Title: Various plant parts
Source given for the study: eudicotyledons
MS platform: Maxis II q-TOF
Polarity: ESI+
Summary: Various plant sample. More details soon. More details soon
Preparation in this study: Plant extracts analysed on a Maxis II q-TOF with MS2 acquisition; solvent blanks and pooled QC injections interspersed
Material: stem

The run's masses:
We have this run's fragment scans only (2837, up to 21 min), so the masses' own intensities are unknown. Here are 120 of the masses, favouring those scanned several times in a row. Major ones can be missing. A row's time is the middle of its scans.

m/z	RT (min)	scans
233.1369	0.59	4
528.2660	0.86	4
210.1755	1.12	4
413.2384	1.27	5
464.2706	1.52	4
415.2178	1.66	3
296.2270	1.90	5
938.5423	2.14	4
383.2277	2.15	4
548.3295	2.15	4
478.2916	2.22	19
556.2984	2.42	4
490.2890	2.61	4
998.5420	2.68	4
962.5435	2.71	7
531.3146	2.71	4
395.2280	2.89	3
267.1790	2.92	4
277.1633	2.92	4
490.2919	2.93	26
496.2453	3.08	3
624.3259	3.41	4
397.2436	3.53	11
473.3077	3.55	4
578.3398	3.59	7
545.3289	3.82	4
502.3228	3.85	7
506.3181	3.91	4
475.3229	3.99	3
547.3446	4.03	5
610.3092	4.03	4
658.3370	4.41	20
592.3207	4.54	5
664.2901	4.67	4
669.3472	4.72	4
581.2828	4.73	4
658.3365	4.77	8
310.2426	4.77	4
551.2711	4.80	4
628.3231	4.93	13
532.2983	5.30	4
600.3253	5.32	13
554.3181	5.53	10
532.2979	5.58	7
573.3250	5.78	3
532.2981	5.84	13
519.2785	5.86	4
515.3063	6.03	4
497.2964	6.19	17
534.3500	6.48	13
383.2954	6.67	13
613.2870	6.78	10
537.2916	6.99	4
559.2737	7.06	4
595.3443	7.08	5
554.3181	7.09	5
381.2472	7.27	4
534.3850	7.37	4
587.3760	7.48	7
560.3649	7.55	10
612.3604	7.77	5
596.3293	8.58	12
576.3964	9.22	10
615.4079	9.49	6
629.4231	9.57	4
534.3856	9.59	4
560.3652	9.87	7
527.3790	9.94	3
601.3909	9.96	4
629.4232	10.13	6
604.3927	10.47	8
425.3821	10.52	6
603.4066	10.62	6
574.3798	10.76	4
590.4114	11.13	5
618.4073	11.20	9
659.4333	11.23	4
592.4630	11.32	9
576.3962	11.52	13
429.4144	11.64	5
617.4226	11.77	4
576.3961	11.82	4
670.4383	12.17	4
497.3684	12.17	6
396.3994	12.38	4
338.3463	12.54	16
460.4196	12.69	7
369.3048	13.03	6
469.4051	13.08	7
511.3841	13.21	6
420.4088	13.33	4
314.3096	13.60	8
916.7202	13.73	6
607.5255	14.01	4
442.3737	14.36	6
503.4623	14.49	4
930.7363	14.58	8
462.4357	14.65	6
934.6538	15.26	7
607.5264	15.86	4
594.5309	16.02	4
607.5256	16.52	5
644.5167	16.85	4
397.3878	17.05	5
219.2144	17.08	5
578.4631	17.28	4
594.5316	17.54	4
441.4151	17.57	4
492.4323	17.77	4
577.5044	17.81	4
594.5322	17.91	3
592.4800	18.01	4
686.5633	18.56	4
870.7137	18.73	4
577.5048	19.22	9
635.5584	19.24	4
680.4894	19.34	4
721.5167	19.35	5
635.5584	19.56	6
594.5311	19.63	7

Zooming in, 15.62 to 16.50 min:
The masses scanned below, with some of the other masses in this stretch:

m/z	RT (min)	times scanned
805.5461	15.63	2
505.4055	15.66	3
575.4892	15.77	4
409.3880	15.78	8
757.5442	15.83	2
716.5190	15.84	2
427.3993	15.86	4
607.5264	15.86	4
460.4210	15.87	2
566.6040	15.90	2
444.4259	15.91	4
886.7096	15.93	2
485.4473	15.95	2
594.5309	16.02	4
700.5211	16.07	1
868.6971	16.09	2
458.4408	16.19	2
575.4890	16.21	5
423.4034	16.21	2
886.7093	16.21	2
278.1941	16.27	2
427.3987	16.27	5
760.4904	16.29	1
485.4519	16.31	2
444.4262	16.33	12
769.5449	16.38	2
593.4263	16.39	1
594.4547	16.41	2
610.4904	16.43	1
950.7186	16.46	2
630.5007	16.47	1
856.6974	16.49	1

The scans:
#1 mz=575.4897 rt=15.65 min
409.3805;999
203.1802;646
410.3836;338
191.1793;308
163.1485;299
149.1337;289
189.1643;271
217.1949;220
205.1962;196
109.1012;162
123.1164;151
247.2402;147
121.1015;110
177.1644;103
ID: Likely formula C40H62O2 ([M+H]+, ion C40H63O2+). Confidence 0.82.
Assigned peaks: 409.3805 = C30H49+ (C10H14O2 lost) | 247.2402 = C18H31+ | 217.1949 = C16H25+ | 205.1962 = C15H25+ | 203.1802 = C15H23+ | 191.1793 = C14H23+ | 189.1643 = C14H21+ | 177.1644 = C13H21+ | 163.1485 = C12H19+ | 149.1337 = C11H17+ | 123.1164 = C9H15+ | 121.1015 = C9H13+ | 109.1012 = C8H13+

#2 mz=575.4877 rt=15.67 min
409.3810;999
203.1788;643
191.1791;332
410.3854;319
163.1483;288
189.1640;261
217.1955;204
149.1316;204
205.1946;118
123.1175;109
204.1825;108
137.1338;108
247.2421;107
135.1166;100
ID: Likely formula C40H62O2 ([M+H]+, ion C40H63O2+). Confidence 0.82.
Assigned peaks: 409.3810 = C30H49+ (C10H14O2 lost) | 247.2421 = C18H31+ | 217.1955 = C16H25+ | 205.1946 = C15H25+ | 203.1788 = C15H23+ | 191.1791 = C14H23+ | 189.1640 = C14H21+ | 163.1483 = C12H19+ | 149.1316 = C11H17+ | 137.1338 = C10H17+ | 135.1166 = C10H15+ | 123.1175 = C9H15+

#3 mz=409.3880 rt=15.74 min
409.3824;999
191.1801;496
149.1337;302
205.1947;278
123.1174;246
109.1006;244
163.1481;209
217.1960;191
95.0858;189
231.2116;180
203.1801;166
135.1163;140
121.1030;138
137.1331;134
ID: Possibly a dimer of the ion at 205.1947. Fragments with one fitting formula: 149.1337 C11H17+, 137.1331 C10H17+, 123.1174 C9H15+.

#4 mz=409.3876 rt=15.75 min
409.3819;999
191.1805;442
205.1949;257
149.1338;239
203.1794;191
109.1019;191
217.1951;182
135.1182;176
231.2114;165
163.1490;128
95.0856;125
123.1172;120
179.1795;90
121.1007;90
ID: Ion formula C30H49+; adduct and structure open. This scan alone may not settle the call. Confidence 0.93.
Assigned peaks: 409.3819 = C30H49+ precursor | 231.2114 = C17H27+ (C13H22 lost) | 217.1951 = C16H25+ (C14H24 lost) | 205.1949 = C15H25+ | 203.1794 = C15H23+ | 191.1805 = C14H23+ | 179.1795 = C13H23+ | 163.1490 = C12H19+ | 149.1338 = C11H17+ | 135.1182 = C10H15+ | 123.1172 = C9H15+ | 121.1007 = C9H13+ | 109.1019 = C8H13+ | 95.0856 = C7H11+

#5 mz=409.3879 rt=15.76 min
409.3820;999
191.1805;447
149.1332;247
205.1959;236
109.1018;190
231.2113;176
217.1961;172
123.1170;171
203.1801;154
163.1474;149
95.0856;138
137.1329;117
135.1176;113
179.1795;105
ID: Ion formula C30H49+; adduct and structure open. This scan alone may not settle the call. Confidence 0.90.
Assigned peaks: 409.3820 = C30H49+ precursor | 231.2113 = C17H27+ (C13H22 lost) | 217.1961 = C16H25+ (C14H24 lost) | 205.1959 = C15H25+ | 203.1801 = C15H23+ | 191.1805 = C14H23+ | 179.1795 = C13H23+ | 163.1474 = C12H19+ | 149.1332 = C11H17+ | 137.1329 = C10H17+ | 135.1176 = C10H15+ | 123.1170 = C9H15+ | 109.1018 = C8H13+ | 95.0856 = C7H11+

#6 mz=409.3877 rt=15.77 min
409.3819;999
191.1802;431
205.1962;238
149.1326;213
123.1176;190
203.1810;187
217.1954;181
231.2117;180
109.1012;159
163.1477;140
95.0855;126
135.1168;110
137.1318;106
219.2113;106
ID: Ion formula probably C30H49+. This scan alone may not settle the call. Confidence 0.89.
Assigned peaks: 409.3819 = C30H49+ precursor | 231.2117 = C17H27+ (C13H22 lost) | 219.2113 = C16H27+ (C14H22 lost) | 217.1954 = C16H25+ (C14H24 lost) | 205.1962 = C15H25+ | 203.1810 = C15H23+ | 191.1802 = C14H23+ | 163.1477 = C12H19+ | 149.1326 = C11H17+ | 137.1318 = C10H17+ | 135.1168 = C10H15+ | 123.1176 = C9H15+ | 109.1012 = C8H13+ | 95.0855 = C7H11+

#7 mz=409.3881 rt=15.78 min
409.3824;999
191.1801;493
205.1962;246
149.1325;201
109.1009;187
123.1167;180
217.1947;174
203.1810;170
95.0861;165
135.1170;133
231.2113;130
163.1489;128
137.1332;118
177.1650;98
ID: Possibly a dimer of the ion at 205.1962. Fragments with one fitting formula: 163.1489 C12H19+, 137.1332 C10H17+, 95.0861 C7H11+.

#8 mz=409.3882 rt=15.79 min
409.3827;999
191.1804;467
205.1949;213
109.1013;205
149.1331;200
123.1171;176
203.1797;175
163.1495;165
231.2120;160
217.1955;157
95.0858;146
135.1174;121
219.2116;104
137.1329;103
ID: Fragments with one fitting formula: 163.1495 C12H19+, 149.1331 C11H17+, 137.1329 C10H17+, 135.1174 C10H15+, 123.1171 C9H15+.

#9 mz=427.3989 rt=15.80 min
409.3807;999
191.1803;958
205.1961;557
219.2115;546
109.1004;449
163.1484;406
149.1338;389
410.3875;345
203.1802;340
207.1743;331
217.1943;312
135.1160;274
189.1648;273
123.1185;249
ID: Fragments with one fitting formula: 163.1484 C12H19+, 149.1338 C11H17+.

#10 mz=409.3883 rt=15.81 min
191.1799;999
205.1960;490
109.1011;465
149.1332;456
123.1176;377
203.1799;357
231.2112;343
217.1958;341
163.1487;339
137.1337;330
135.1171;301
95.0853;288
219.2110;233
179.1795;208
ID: Fragments with one fitting formula: 163.1487 C12H19+, 149.1332 C11H17+, 137.1337 C10H17+, 135.1171 C10H15+, 123.1176 C9H15+.

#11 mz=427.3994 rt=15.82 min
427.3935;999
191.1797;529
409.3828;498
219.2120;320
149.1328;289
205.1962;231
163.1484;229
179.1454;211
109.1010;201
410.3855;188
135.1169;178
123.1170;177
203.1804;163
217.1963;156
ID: Fragments with one fitting formula: 163.1484 C12H19+, 149.1328 C11H17+.

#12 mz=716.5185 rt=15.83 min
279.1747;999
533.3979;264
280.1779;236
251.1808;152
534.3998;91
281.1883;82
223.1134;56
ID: Formula candidates: C39H75NO8P+, score 0.27.

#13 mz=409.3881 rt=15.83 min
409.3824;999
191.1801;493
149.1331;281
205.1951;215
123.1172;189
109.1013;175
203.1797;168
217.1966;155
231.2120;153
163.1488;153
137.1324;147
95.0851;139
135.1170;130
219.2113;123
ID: Fragments with one fitting formula: 163.1488 C12H19+, 149.1331 C11H17+, 123.1172 C9H15+.

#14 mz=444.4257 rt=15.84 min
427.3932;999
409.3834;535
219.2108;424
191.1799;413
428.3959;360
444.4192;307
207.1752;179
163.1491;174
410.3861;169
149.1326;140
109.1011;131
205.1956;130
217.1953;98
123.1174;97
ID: Fragments with one fitting formula: 163.1491 C12H19+, 123.1174 C9H15+.

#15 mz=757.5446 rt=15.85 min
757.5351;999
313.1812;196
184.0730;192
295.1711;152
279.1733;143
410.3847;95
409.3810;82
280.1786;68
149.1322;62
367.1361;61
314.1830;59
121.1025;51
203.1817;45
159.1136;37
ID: Fragments with one fitting formula: 121.1025 C9H13+.

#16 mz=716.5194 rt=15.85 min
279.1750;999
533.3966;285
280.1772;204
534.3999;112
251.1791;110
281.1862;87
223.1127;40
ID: Formula candidates: C39H75NO8P+, score 0.25.

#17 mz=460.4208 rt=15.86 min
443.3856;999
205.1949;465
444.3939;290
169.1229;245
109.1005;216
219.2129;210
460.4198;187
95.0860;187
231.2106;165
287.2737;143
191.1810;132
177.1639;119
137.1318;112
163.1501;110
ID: Fragments with one fitting formula: 95.0860 C7H11+.

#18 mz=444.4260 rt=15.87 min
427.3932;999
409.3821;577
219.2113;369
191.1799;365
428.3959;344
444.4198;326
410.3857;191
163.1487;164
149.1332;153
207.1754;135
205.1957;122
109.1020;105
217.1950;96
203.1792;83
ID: Fragments with one fitting formula: 163.1487 C12H19+, 149.1332 C11H17+, 109.1020 C8H13+.

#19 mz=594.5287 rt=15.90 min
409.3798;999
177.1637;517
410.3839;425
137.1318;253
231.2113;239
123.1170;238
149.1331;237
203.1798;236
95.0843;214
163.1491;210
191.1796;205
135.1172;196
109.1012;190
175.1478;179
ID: Fragments with one fitting formula: 163.1491 C12H19+, 149.1331 C11H17+, 135.1172 C10H15+.

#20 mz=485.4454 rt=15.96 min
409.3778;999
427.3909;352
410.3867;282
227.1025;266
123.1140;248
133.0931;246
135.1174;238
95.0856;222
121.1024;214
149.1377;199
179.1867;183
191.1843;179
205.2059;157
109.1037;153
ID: Ion formula probably C32H57N2O+. Another ion of the same compound would help confirm this. Some main peaks are unassigned, so the spectrum may be mixed.

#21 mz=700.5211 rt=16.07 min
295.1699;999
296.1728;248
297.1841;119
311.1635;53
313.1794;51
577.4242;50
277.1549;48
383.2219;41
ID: Formula candidates: C39H75NO7P+, score 0.12.

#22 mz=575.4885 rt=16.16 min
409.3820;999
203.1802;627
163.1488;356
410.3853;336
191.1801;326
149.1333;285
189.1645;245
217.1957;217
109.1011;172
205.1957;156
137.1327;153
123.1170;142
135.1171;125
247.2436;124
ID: Likely formula C40H62O2 ([M+H]+, ion C40H63O2+). Confidence 0.82.
Assigned peaks: 409.3820 = C30H49+ (C10H14O2 lost) | 247.2436 = C18H31+ | 217.1957 = C16H25+ | 205.1957 = C15H25+ | 203.1802 = C15H23+ | 191.1801 = C14H23+ | 189.1645 = C14H21+ | 163.1488 = C12H19+ | 149.1333 = C11H17+ | 137.1327 = C10H17+ | 135.1171 = C10H15+ | 123.1170 = C9H15+ | 109.1011 = C8H13+

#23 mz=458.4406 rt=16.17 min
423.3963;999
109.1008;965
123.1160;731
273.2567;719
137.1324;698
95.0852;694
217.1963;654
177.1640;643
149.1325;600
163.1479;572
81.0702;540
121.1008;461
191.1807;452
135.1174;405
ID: Likely formula C31H52O ([M+NH4]+, ion C31H56NO+). Confidence 0.87.
Assigned peaks: 423.3963 = C31H51+ (H2O + NH3 lost) | 273.2567 = C20H33+ (C11H23NO lost) | 217.1963 = C16H25+ | 191.1807 = C14H23+ | 177.1640 = C13H21+ | 163.1479 = C12H19+ | 149.1325 = C11H17+ | 137.1324 = C10H17+ | 135.1174 = C10H15+ | 123.1160 = C9H15+ | 121.1008 = C9H13+ | 109.1008 = C8H13+ | 95.0852 = C7H11+ | 81.0702 = C6H9+

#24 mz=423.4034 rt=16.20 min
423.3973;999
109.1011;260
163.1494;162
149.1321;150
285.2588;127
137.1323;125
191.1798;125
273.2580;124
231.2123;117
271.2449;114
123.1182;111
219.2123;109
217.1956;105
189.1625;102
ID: Ion formula probably C31H51+. This scan alone may not settle the call. Confidence 0.79.
Assigned peaks: 423.3973 = C31H51+ precursor | 285.2588 = C21H33+ (C10H18 lost) | 273.2580 = C20H33+ (C11H18 lost) | 231.2123 = C17H27+ (C14H24 lost) | 219.2123 = C16H27+ | 217.1956 = C16H25+ | 191.1798 = C14H23+ | 189.1625 = C14H21+ | 163.1494 = C12H19+ | 149.1321 = C11H17+ | 137.1323 = C10H17+ | 123.1182 = C9H15+ | 109.1011 = C8H13+

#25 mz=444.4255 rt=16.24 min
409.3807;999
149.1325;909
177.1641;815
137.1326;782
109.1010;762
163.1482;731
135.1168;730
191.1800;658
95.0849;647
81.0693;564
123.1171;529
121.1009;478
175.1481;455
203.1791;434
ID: Likely formula C30H50O ([M+NH4]+, ion C30H54NO+). This scan alone may not settle the call. Confidence 0.81.
Assigned peaks: 409.3807 = C30H49+ (H2O + NH3 lost) | 203.1791 = C15H23+ | 191.1800 = C14H23+ | 177.1641 = C13H21+ | 175.1481 = C13H19+ | 163.1482 = C12H19+ | 149.1325 = C11H17+ | 137.1326 = C10H17+ | 135.1168 = C10H15+ | 123.1171 = C9H15+ | 121.1009 = C9H13+ | 109.1010 = C8H13+ | 95.0849 = C7H11+ | 81.0693 = C6H9+
Candidates, with the chance of each: 0.15 2,3-Oxidosqualene, CC(C)=CCCC(C)=CCCC(C)=CCCC=C(C)CCC=C(C)CCC1OC1(C)C as [M+NH4]+ | 0.03 C=CC(C)(O)CCC=C(C)CCC=C(C)CCC=C(C)CCC=C(C)CCC=C(C)C as [M+NH4]+ | 0.03 12-hydroxysqualene, CC(C)=CCCC(C)=CCCC(C)=CCC(O)C=C(C)CCC=C(C)CCC=C(C)C as [M+NH4]+ | 0.03 CC(C)=CCCC(C)(O)C1CCC2(C)C1CCC1C3(C)CCC(N)C(C)(C)C3CCC12C as [M+H]+ | 0.76 something else

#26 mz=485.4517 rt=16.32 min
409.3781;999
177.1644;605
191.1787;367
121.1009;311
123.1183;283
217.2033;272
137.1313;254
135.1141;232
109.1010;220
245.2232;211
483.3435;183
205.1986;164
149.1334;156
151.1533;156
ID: Ion formula probably C32H57N2O+. Another ion of the same compound would help confirm this. Confidence 0.83.
Assigned peaks: 409.3781 = C30H49+ (C2H8N2O lost) | 245.2232 = C18H29+ | 191.1787 = C14H23+ | 177.1644 = C13H21+ | 149.1334 = C11H17+ | 137.1313 = C10H17+ | 123.1183 = C9H15+ | 121.1009 = C9H13+ | 109.1010 = C8H13+

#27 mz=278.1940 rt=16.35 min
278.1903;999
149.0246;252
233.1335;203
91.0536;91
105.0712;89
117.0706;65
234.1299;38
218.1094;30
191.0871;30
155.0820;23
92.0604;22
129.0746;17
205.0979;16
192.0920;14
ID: Ion formula C20H24N+; adduct and structure open. Confidence 1.00. Likely class: Dibenzocycloheptenes.
Assigned peaks: 278.1903 = C20H24N+ precursor | 234.1299 = C17H16N+ (C3H8 lost) | 233.1335 = C18H17+ (C2H7N lost) | 191.0871 = C15H11+ (C5H13N lost) | 117.0706 = C9H9+ (C11H15N lost) | 105.0712 = C8H9+ (C12H15N lost) | 91.0536 = C7H7+ (C13H17N lost)

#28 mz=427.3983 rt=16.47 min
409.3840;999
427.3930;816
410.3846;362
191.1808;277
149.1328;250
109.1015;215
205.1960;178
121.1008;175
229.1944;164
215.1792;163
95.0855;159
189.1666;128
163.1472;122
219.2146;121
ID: Likely formula C30H50O ([M+H]+, ion C30H51O+). This scan alone may not settle the call. Confidence 0.78.
Assigned peaks: 427.3930 = C30H51O+ precursor | 409.3840 = C30H49+ (H2O lost) | 229.1944 = C17H25+ (C13H26O lost) | 215.1792 = C16H23+ | 205.1960 = C15H25+ | 191.1808 = C14H23+ | 163.1472 = C12H19+ | 149.1328 = C11H17+ | 121.1008 = C9H13+ | 109.1015 = C8H13+ | 95.0855 = C7H11+
Candidates for C30H50O [M+H]+, with the chance of each: 0.19 beta-amyrin, CC1(C)CCC2(C)CCC3(C)C(=CCC4C5(C)CCC(O)C(C)(C)C5CCC43C)C2C1 | 0.09 hopenol B, C=C(C)C1CCC2(C)C1CCC1(C)C2CCC2C3(C)CCC(O)C(C)(C)C3CCC21C | 0.09 3-Epilupeol, C=C(C)C1CCC2(C)CCC3(C)C(CCC4C5(C)CCC(O)C(C)(C)C5CCC43C)C12 | 0.09 lanosterol, CC(C)=CCCC(C)C1CCC2(C)C3=C(CCC12C)C1(C)CCC(O)C(C)(C)C1CC3 | 0.54 something else

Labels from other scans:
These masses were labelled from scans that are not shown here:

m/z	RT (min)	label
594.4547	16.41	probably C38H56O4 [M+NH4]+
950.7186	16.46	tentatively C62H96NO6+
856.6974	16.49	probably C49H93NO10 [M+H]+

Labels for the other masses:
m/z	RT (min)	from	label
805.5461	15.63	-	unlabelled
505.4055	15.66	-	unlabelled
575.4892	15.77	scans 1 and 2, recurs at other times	probably C40H62O2 [M+H]+ (perhaps background, or a peak's tail)
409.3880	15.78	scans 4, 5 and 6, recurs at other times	probably C30H49+ (perhaps background, or a peak's tail)
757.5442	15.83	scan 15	unlabelled
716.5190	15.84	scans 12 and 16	unlabelled
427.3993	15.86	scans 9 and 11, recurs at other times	unlabelled (perhaps background, or a peak's tail)
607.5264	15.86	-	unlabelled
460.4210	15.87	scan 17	unlabelled
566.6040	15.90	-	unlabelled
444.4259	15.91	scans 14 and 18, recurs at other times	unlabelled (perhaps background, or a peak's tail)
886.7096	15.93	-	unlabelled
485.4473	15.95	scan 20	tentatively C32H57N2O+ (the spectrum may be mixed)
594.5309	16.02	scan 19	unlabelled
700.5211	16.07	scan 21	unlabelled
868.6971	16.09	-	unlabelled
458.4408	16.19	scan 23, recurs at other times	probably C31H52O [M+NH4]+ (perhaps background, or a peak's tail)
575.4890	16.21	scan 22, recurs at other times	probably C40H62O2 [M+H]+ (perhaps background, or a peak's tail)
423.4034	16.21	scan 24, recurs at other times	tentatively C31H51+ (perhaps background, or a peak's tail)
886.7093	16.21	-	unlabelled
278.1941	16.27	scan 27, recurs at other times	C20H24N+ (perhaps background, or a peak's tail)
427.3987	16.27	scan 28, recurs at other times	probably C30H50O [M+H]+ (perhaps background, or a peak's tail)
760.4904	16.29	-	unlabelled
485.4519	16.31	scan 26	tentatively C32H57N2O+
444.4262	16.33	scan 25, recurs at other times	probably C30H50O [M+NH4]+ (perhaps background, or a peak's tail)
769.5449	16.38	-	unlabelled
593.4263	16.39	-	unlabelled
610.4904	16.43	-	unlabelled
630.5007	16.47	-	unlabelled